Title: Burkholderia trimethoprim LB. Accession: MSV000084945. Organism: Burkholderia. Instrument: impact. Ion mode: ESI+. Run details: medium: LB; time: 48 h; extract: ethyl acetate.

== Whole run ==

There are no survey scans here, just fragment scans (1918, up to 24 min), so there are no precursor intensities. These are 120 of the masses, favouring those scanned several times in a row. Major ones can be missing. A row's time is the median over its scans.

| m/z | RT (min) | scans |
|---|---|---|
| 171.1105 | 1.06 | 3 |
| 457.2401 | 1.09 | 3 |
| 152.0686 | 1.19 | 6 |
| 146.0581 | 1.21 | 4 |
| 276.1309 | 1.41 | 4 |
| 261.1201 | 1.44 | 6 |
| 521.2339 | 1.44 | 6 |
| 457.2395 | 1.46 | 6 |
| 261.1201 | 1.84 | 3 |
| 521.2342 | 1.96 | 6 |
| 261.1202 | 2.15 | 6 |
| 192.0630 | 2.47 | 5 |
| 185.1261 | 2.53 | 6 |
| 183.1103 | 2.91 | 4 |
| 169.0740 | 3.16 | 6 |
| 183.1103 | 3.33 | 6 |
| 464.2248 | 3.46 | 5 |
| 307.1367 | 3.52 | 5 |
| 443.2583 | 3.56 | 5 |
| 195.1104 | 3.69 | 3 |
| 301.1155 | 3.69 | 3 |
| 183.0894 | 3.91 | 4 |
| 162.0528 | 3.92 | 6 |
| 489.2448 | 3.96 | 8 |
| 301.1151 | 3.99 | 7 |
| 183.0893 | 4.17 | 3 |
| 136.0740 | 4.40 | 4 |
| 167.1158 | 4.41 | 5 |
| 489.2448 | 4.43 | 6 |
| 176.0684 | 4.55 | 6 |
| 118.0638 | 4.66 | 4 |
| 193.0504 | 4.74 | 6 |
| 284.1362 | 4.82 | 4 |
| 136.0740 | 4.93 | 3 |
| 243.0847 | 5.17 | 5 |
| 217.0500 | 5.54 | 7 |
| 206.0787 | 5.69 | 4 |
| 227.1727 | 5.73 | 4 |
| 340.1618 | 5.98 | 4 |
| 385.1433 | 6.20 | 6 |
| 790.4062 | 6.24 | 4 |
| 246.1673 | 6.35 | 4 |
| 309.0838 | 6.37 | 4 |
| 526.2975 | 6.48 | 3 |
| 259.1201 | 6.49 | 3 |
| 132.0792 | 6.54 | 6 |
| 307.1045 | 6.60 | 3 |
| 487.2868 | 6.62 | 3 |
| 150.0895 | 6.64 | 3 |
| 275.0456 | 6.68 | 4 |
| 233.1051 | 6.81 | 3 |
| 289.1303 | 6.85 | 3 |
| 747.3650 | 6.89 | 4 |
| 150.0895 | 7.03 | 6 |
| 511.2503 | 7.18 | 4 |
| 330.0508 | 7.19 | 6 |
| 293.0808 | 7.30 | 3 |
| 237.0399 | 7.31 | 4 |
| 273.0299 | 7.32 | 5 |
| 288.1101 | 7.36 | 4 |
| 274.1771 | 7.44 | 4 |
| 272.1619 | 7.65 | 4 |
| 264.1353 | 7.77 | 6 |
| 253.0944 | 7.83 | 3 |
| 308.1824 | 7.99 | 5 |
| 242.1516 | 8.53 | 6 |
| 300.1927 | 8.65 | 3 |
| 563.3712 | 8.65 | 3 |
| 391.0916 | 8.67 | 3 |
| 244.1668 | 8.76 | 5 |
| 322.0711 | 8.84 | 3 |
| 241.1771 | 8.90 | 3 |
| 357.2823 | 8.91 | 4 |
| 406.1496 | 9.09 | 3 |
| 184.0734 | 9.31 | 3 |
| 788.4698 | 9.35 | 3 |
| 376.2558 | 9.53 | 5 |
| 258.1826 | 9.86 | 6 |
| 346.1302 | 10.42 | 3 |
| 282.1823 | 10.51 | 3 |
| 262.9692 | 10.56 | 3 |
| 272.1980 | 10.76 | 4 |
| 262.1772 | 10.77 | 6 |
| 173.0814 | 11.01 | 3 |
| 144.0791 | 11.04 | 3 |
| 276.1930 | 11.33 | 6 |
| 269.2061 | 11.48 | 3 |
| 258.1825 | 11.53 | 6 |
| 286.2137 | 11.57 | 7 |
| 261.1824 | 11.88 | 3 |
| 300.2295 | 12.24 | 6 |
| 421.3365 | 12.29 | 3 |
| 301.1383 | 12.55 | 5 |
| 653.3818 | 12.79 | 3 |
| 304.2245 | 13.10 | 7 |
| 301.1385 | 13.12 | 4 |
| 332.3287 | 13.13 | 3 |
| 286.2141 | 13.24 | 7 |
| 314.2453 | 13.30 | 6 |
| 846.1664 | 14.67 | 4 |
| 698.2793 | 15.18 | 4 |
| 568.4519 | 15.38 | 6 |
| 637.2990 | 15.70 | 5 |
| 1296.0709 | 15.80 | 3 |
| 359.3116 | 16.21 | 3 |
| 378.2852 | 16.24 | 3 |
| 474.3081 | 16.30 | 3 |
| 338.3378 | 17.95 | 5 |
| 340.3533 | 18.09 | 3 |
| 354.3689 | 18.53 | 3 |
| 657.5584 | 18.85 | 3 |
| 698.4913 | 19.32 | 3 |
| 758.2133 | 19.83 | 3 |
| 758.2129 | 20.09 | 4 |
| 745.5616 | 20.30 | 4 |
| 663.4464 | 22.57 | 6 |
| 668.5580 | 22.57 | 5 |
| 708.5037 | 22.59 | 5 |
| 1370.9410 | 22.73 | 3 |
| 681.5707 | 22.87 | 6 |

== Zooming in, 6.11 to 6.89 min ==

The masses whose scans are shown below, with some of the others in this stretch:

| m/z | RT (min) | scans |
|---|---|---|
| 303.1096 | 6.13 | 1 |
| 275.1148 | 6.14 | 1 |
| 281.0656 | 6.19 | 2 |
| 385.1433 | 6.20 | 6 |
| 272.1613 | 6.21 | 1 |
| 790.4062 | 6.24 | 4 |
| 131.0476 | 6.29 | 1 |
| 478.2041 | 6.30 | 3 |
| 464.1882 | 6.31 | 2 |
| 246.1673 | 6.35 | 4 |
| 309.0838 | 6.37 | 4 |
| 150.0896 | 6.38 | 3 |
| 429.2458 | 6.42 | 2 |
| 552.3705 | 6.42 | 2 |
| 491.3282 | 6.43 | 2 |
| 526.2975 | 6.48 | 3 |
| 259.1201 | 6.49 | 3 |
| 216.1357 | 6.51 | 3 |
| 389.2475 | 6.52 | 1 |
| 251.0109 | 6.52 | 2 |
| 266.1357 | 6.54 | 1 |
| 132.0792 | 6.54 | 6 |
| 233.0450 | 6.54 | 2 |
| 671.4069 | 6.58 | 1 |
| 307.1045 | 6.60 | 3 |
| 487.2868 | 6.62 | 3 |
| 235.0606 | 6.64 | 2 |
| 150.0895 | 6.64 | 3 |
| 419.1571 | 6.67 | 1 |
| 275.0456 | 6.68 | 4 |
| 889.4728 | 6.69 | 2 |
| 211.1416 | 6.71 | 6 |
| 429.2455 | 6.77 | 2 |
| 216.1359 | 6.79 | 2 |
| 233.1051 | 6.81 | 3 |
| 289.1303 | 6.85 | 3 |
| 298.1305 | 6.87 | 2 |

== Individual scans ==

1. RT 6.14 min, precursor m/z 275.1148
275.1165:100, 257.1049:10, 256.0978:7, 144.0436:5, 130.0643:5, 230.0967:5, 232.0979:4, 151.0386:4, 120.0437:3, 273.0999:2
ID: Tentative composition C18H15N2O+.

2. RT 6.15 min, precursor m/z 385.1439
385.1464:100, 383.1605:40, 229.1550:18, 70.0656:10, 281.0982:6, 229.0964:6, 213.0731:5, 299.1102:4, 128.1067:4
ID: Fragments with one fitting formula: 128.1067 C7H14NO+, 70.0656 C4H8N+.

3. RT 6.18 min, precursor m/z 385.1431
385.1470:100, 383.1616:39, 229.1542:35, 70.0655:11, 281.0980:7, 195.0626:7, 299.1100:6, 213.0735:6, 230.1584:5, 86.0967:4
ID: Fragments with one fitting formula: 86.0967 C5H12N+, 70.0655 C4H8N+.

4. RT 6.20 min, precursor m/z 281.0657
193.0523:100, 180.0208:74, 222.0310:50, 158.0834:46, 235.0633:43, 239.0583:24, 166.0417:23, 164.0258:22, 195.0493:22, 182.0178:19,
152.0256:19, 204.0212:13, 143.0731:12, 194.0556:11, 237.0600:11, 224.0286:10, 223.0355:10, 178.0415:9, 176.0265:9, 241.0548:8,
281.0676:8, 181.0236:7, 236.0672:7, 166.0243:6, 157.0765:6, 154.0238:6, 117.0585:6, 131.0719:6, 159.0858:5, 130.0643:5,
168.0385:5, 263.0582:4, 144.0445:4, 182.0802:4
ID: Ion C13H14ClN2O3+, likely [M+H]+ of C13H13ClN2O3; structure open.

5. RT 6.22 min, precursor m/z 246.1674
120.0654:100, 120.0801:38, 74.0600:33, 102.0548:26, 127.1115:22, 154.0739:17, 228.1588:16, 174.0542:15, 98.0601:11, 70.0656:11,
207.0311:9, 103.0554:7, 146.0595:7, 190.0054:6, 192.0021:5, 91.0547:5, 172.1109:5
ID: Composition C12H24NO4+; not identified further. Likely class: Carboxylic acids and derivatives.

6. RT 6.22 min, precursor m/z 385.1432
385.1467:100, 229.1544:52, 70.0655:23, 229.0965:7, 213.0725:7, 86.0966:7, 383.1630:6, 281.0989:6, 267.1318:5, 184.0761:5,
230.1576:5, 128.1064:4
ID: Fragments with one fitting formula: 128.1064 C7H14NO+, 86.0966 C5H12N+, 70.0655 C4H8N+.

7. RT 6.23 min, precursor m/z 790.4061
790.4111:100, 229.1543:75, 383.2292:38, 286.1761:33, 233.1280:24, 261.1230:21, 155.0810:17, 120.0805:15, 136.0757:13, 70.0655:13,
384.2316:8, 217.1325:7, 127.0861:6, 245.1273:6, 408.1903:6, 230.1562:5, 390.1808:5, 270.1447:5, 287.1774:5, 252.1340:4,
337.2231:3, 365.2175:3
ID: [M+H]+ of C41H55N7O9; probably CCC(C)C(NC(=O)C1CCCN1C(=O)CNC(=O)C1CCCN1C(=O)C(Cc1ccccc1)NC(=O)C1CCCN1C(=O)C(N)Cc1ccc(O)cc1)C(=O)O or a near isomer.

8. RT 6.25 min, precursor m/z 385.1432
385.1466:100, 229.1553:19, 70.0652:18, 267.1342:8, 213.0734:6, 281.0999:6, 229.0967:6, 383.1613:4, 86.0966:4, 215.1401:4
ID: Fragments with one fitting formula: 86.0966 C5H12N+, 70.0652 C4H8N+.

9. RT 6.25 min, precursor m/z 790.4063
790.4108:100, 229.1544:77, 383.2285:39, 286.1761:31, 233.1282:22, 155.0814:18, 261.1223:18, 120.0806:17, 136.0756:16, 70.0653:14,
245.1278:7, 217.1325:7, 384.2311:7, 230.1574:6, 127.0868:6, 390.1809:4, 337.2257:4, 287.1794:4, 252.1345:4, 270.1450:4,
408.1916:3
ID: [M+H]+ of C41H55N7O9; probably CCC(C)C(NC(=O)C1CCCN1C(=O)CNC(=O)C1CCCN1C(=O)C(Cc1ccccc1)NC(=O)C1CCCN1C(=O)C(N)Cc1ccc(O)cc1)C(=O)O or a near isomer.

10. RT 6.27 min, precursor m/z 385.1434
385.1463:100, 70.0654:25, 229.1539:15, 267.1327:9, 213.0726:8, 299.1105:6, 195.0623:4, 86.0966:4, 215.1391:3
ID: Fragments with one fitting formula: 86.0966 C5H12N+, 70.0654 C4H8N+.

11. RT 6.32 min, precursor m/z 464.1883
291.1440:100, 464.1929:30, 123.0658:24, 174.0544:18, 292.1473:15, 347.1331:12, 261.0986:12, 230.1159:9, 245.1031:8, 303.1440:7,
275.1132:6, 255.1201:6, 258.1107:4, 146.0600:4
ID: Tentative composition C24H26N5O5+.

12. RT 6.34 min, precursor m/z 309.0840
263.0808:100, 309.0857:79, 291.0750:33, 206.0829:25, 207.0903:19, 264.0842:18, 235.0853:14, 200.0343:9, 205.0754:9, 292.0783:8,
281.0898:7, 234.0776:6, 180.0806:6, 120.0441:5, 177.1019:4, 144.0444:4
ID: Likely Flazin, O=C(O)c1cc2c([nH]c3ccccc32)c(-c2ccc(CO)o2)n1 (C17H12N2O4, [M+H]+).
Chance of each structure for C17H12N2O4 [M+H]+: Flazin, O=C(O)c1cc2c([nH]c3ccccc32)c(-c2ccc(CO)o2)n1, p=0.80; something else, p=0.20

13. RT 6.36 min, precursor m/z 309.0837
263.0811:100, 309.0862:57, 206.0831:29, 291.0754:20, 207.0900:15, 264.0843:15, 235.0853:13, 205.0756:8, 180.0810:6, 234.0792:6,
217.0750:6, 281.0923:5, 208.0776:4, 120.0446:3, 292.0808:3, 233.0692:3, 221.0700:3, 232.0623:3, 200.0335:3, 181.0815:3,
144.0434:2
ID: Likely Flazin, O=C(O)c1cc2c([nH]c3ccccc32)c(-c2ccc(CO)o2)n1 (C17H12N2O4, [M+H]+). Likely class: Harmala alkaloids.
Chance of each structure for C17H12N2O4 [M+H]+: Flazin, O=C(O)c1cc2c([nH]c3ccccc32)c(-c2ccc(CO)o2)n1, p=0.81; something else, p=0.19

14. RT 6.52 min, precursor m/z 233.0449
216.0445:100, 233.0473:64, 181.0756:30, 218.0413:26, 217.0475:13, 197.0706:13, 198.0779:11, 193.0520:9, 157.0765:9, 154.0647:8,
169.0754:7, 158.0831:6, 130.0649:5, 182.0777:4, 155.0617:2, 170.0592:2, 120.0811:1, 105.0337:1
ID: Ranked ion formulas (unconfirmed): C12H10ClN2O+, score 0.73. If right, neutral C12H9ClN2O, [M+H]+. Neutral losses: HCl to 197.0706.

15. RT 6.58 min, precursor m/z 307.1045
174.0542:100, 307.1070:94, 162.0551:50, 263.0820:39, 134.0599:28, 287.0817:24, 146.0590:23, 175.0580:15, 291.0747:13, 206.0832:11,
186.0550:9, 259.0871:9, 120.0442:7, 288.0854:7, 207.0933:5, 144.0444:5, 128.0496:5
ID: Ion C18H15N2O3+, likely [M+H]+ of C18H14N2O3; structure open.

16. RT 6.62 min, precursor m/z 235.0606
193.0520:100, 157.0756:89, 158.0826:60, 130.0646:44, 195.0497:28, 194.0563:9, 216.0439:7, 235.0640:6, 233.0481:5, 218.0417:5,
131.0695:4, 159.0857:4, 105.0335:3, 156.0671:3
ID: Ion C12H12ClN2O+, likely [M+H]+ of C12H11ClN2O; structure open.
Chance of each structure for C12H11ClN2O [M+H]+: N-(7-chloro-2-methylquinolin-8-yl)acetamide, CC(=O)Nc1c(Cl)ccc2ccc(C)nc12, p=0.08; CC(=O)Nc1c(Cl)cccc1-c1cc[nH]c1 (in silico), p=0.03; something else, p=0.89

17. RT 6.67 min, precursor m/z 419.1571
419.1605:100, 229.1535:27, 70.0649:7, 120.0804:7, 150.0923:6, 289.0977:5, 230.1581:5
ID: Ion C19H28N2NaO5S+, likely [M+Na]+ of C19H28N2O5S; structure open. Another ion of the same compound would help confirm this.

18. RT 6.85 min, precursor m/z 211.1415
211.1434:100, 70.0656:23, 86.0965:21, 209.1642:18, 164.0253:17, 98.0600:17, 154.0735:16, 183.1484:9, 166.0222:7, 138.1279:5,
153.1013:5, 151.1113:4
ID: [M+H]+ of C11H18N2O2; a weak lead is Cyclo(proline-leucine), CC(C)CC1NC(=O)C2CCCN2C1=O or something close to it.
Chance of each structure for C11H18N2O2 [M+H]+: Cyclo(proline-leucine), CC(C)CC1NC(=O)C2CCCN2C1=O, p=0.25; something else, p=0.75

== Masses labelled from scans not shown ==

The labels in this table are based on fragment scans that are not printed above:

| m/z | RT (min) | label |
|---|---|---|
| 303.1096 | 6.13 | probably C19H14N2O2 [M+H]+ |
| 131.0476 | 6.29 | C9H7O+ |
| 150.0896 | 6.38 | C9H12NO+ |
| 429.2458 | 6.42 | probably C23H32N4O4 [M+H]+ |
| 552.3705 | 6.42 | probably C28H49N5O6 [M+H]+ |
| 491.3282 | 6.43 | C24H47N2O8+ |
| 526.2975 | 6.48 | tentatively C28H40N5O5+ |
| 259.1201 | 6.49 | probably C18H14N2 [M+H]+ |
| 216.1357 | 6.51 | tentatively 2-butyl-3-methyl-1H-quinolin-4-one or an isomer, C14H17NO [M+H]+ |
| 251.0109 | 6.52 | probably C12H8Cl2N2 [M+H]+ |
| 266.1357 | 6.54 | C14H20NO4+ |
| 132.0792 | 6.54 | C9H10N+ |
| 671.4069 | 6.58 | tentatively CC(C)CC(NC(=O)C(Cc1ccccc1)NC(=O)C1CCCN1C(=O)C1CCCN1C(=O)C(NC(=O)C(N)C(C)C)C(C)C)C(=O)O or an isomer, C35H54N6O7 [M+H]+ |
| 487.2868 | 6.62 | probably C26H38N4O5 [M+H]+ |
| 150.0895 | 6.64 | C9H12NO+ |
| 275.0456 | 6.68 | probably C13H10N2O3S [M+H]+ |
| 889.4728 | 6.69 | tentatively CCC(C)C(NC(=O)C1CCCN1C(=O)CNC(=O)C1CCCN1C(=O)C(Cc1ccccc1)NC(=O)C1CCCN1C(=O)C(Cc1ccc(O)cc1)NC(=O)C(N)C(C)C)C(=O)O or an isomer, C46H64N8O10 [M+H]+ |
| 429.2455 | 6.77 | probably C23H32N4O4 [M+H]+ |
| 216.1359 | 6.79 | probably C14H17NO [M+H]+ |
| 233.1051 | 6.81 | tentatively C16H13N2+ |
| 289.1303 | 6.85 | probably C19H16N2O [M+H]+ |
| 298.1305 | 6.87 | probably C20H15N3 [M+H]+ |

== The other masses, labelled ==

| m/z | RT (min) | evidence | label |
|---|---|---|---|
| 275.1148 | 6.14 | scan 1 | tentatively C18H15N2O+ |
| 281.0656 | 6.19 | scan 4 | probably C13H13ClN2O3 [M+H]+ |
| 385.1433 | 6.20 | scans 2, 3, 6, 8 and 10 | unknown |
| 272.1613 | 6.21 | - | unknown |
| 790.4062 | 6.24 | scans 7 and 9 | likely CCC(C)C(NC(=O)C1CCCN1C(=O)CNC(=O)C1CCCN1C(=O)C(Cc1ccccc1)NC(=O)C1CCCN1C(=O)C(N)Cc1ccc(O)cc1)C(=O)O or an isomer, C41H55N7O9 [M+H]+ |
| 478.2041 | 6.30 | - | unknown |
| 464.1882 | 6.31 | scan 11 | tentatively C24H26N5O5+ |
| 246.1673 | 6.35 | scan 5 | C12H24NO4+ |
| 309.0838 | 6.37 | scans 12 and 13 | likely Flazin, C17H12N2O4 [M+H]+ |
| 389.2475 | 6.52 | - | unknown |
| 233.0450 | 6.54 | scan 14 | unknown |
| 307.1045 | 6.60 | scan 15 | probably C18H14N2O3 [M+H]+ |
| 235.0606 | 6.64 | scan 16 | probably C12H11ClN2O [M+H]+ |
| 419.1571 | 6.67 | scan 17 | probably C19H28N2O5S [M+Na]+ |
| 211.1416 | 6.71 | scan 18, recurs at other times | tentatively Cyclo(proline-leucine) or an isomer, C11H18N2O2 [M+H]+ (perhaps background, or a peak's tail) |